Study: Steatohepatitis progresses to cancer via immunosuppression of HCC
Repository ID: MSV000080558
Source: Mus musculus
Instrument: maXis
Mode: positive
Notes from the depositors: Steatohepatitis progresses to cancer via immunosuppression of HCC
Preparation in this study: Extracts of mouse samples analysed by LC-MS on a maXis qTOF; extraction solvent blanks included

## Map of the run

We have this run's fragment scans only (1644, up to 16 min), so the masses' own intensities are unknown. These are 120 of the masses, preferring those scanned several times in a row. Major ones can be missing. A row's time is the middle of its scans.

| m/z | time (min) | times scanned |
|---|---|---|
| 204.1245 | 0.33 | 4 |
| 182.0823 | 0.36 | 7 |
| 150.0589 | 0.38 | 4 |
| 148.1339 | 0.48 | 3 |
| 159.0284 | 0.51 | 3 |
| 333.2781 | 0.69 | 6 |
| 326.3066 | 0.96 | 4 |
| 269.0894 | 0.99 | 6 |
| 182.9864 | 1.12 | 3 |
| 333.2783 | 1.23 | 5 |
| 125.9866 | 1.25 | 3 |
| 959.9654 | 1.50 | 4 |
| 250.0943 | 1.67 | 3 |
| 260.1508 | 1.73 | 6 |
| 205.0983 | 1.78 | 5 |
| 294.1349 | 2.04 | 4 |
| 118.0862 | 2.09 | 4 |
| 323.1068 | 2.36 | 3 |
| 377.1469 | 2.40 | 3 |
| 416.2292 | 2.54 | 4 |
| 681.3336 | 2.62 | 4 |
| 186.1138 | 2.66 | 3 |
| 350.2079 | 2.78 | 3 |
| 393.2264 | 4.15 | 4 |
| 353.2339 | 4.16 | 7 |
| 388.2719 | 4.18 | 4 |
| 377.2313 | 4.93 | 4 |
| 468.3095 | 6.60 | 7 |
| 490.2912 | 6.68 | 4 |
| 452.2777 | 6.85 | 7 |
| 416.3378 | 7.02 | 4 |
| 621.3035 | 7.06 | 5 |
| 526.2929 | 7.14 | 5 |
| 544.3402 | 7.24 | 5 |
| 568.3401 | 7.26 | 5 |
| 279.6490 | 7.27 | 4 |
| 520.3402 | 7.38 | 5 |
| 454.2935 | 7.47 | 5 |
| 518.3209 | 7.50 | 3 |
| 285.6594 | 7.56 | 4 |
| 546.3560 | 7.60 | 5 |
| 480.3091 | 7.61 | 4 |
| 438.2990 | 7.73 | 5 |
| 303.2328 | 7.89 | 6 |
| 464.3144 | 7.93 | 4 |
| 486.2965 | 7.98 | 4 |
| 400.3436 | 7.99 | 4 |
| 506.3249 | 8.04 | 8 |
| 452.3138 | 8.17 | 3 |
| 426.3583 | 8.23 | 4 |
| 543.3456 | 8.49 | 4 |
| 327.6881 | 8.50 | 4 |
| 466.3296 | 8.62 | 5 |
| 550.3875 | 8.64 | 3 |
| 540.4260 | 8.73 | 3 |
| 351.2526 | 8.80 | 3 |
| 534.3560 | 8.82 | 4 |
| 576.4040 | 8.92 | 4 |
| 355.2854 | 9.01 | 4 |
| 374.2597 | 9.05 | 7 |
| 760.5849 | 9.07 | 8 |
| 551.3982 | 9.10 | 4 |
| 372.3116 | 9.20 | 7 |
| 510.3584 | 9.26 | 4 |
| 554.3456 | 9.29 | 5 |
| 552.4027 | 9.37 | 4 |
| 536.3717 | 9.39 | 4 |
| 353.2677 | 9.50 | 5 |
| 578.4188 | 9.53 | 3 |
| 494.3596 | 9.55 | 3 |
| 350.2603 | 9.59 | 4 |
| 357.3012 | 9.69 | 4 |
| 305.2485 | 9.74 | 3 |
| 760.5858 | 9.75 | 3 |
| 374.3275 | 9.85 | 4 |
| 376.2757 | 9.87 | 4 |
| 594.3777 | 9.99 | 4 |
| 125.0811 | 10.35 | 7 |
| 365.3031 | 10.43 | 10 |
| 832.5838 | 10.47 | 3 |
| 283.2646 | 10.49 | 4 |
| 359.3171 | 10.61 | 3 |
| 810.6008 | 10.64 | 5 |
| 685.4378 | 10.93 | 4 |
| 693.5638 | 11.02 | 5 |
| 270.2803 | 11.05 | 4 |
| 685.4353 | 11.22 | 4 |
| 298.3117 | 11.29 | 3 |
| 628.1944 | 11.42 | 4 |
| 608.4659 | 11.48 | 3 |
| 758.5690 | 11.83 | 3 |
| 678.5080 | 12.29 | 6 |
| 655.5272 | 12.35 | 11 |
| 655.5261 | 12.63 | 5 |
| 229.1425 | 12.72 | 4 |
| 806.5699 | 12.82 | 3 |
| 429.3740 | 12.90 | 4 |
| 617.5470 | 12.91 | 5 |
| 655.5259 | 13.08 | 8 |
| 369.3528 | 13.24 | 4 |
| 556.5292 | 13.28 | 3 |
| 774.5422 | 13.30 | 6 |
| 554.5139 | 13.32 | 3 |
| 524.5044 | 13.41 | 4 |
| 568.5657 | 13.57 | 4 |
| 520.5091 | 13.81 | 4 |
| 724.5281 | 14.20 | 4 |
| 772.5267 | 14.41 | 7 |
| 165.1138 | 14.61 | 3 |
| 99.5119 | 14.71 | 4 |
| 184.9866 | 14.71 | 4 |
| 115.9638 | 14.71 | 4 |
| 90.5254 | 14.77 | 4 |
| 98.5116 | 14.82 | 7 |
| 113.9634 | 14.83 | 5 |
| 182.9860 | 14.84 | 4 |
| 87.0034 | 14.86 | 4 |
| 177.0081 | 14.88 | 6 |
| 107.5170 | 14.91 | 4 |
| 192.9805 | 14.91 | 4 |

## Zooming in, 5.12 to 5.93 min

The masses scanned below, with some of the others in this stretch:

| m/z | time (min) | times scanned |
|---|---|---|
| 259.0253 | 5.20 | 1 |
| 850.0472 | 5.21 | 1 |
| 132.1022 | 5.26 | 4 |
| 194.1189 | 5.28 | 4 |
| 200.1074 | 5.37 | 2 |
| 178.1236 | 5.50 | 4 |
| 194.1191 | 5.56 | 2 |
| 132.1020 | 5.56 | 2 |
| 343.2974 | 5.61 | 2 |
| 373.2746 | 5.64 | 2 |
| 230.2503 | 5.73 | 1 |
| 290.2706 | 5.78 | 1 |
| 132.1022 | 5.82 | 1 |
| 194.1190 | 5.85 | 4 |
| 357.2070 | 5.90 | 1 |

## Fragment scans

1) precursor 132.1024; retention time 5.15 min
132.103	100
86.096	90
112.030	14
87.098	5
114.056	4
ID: Likely formula C6H13NO2 ([M+H]+, ion C6H14NO2+). Likely class: Carboxylic acids and derivatives. This scan alone may not settle the call.
Annotated peaks: 86.096 C5H12N+ (CH2O2 lost) | 132.103 C6H14NO2+ precursor
Candidates for C6H13NO2 [M+H]+, with the chance of each: Leucine, CC(C)CC(N)C(=O)O: 41% | Isoleucine, CCC(C)C(N)C(=O)O: 8% | something else: 51%

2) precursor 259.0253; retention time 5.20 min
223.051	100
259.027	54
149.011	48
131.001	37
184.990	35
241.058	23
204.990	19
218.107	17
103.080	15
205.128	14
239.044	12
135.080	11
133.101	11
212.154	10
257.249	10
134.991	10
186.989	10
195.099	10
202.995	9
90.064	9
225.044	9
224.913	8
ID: Likely iron adduct ion: FeC9H15O5+. This scan alone may not settle the call.

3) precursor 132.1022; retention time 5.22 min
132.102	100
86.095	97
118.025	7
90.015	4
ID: Ion formula C6H14NO2+; adduct and structure open. This scan alone may not settle the call.

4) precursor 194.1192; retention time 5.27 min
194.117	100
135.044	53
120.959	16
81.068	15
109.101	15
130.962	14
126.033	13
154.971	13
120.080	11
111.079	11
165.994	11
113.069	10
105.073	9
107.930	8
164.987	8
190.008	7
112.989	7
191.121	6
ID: Ion formula probably C11H16NO2+. This scan alone may not settle the call.

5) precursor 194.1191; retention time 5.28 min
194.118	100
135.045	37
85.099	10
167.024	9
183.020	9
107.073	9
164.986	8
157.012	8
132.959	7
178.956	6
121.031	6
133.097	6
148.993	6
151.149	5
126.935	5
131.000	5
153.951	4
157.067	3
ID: Ion formula probably C11H16NO2+. This scan alone may not settle the call.

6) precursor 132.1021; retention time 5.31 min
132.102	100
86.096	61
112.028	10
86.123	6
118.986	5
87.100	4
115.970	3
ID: Likely formula C6H13NO2 ([M+H]+, ion C6H14NO2+). Likely class: Carboxylic acids and derivatives. This scan alone may not settle the call.
Annotated peaks: 86.096 C5H12N+ (CH2O2 lost) | 132.102 C6H14NO2+ precursor
Candidates for C6H13NO2 [M+H]+, with the chance of each: Leucine, CC(C)CC(N)C(=O)O: 41% | Isoleucine, CCC(C)C(N)C(=O)O: 8% | something else: 51%

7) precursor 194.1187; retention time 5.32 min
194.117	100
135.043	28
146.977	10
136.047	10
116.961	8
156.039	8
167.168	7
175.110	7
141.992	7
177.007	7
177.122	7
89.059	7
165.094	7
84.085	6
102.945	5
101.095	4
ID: Ion formula probably C11H16NO2+. This scan alone may not settle the call.

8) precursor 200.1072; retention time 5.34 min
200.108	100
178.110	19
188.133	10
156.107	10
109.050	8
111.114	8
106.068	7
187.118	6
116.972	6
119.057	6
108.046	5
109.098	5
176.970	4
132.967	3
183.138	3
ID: Ion formula C13H14NO+; adduct and structure open. This scan alone may not settle the call.

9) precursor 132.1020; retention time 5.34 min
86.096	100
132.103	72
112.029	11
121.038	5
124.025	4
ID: Likely formula C6H13NO2 ([M+H]+, ion C6H14NO2+). Likely class: Carboxylic acids and derivatives. This scan alone may not settle the call.
Annotated peaks: 86.096 C5H12N+ (CH2O2 lost) | 132.103 C6H14NO2+ precursor
Candidates for C6H13NO2 [M+H]+, with the chance of each: Leucine, CC(C)CC(N)C(=O)O: 19% | Isoleucine, CCC(C)C(N)C(=O)O: 4% | something else: 77%

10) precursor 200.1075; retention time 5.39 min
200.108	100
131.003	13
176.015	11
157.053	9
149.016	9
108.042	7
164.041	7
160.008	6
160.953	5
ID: Ion formula probably C13H14NO+. This scan alone may not settle the call.

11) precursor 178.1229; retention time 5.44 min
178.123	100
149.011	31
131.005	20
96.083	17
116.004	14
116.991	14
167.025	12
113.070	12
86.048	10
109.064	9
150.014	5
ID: Ion formula probably C11H16NO+. This scan alone may not settle the call. Much of the strong signal is not assigned to this ion.

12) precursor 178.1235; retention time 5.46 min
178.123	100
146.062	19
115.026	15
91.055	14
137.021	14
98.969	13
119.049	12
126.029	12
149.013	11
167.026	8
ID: Ion formula probably C11H16NO+. This scan alone may not settle the call.

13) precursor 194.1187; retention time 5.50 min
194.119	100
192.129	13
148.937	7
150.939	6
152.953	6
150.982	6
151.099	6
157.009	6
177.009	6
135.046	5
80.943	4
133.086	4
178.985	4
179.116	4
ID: Ion formula probably C11H16NO2+. This scan alone may not settle the call.

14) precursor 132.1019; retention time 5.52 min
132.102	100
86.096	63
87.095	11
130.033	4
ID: Tentatively Leucine, CC(C)CC(N)C(=O)O or a related isomer (C6H13NO2, [M+H]+). Likely class: Carboxylic acids and derivatives.
Annotated peaks: 86.096 C5H12N+ (CH2O2 lost) | 132.102 C6H14NO2+ precursor

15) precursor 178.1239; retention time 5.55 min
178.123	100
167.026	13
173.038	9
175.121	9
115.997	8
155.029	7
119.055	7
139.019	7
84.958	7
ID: Ion formula probably C11H16NO+. This scan alone may not settle the call.

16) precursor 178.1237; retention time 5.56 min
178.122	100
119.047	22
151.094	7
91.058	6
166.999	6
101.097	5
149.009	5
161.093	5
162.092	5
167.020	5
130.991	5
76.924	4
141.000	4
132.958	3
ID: Ion formula probably C11H16NO+. This scan alone may not settle the call.

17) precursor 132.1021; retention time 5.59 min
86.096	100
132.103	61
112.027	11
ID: Ion formula C6H14NO2+; adduct and structure open. This scan alone may not settle the call.

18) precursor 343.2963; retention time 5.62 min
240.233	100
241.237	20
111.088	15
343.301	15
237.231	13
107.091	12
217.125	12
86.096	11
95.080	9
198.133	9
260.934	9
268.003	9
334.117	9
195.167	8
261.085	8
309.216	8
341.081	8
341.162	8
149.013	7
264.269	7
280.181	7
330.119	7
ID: Ion formula C19H39N2O3+; adduct and structure open. Likely class: Carboxylic acids and derivatives.
Annotated peaks: 86.096 C5H12N+ | 240.233 C15H30NO+ | 264.269 C18H34N+ (CH5NO3 lost)

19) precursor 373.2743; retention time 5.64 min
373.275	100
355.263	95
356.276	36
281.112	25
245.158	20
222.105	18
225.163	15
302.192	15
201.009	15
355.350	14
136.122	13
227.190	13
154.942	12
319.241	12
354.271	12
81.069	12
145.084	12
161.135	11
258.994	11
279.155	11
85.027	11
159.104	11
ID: Ion formula C24H37O3+; adduct and structure open. Much of the strong signal is not assigned to this ion.

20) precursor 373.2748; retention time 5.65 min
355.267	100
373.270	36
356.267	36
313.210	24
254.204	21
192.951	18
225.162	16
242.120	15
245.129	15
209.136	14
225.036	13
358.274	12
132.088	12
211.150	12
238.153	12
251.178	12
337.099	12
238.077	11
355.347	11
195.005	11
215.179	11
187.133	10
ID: Ion formula probably C24H37O3+. Much of the strong signal is not assigned to this ion.

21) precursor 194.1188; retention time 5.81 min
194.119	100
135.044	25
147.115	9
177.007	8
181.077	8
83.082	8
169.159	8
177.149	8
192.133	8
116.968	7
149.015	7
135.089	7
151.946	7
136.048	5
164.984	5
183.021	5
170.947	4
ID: Ion formula probably C11H16NO2+. This scan alone may not settle the call.

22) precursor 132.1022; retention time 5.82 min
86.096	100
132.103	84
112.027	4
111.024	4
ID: Tentatively Leucine, CC(C)CC(N)C(=O)O or a related isomer (C6H13NO2, [M+H]+). Likely class: Carboxylic acids and derivatives.
Annotated peaks: 86.096 C5H12N+ (CH2O2 lost) | 132.103 C6H14NO2+ precursor

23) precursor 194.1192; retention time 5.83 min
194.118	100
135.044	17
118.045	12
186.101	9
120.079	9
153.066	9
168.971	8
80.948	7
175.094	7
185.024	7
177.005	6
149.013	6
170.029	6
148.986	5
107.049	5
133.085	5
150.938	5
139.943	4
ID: Ion formula probably C11H16NO2+. This scan alone may not settle the call.

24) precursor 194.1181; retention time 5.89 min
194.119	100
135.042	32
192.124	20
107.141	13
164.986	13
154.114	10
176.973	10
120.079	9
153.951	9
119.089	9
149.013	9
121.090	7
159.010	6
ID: Ion formula probably C11H16NO2+.

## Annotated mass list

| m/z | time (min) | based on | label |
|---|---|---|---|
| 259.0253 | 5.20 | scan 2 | probably an iron adduct ion |
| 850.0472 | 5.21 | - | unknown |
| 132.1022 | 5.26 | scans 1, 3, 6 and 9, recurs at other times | probably C6H13NO2 [M+H]+ (perhaps background, or a peak's tail) |
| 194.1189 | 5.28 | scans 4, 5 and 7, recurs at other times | tentatively C11H16NO2+ (perhaps background, or a peak's tail) |
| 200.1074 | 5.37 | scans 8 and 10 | probably C13H14NO+ |
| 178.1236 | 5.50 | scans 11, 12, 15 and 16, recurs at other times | tentatively C11H16NO+ (the spectrum may be mixed) (perhaps background, or a peak's tail) |
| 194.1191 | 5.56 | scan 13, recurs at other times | tentatively C11H16NO2+ (perhaps background, or a peak's tail) |
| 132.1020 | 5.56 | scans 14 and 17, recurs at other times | tentatively Leucine or an isomer, C6H13NO2 [M+H]+ (perhaps background, or a peak's tail) |
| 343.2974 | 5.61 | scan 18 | C19H39N2O3+ |
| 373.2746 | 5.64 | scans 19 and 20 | probably C24H37O3+ (the spectrum may be mixed) |
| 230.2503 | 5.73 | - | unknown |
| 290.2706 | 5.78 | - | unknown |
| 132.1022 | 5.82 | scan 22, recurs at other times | tentatively Leucine or an isomer, C6H13NO2 [M+H]+ (perhaps background, or a peak's tail) |
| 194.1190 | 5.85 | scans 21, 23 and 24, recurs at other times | tentatively C11H16NO2+ (perhaps background, or a peak's tail) |
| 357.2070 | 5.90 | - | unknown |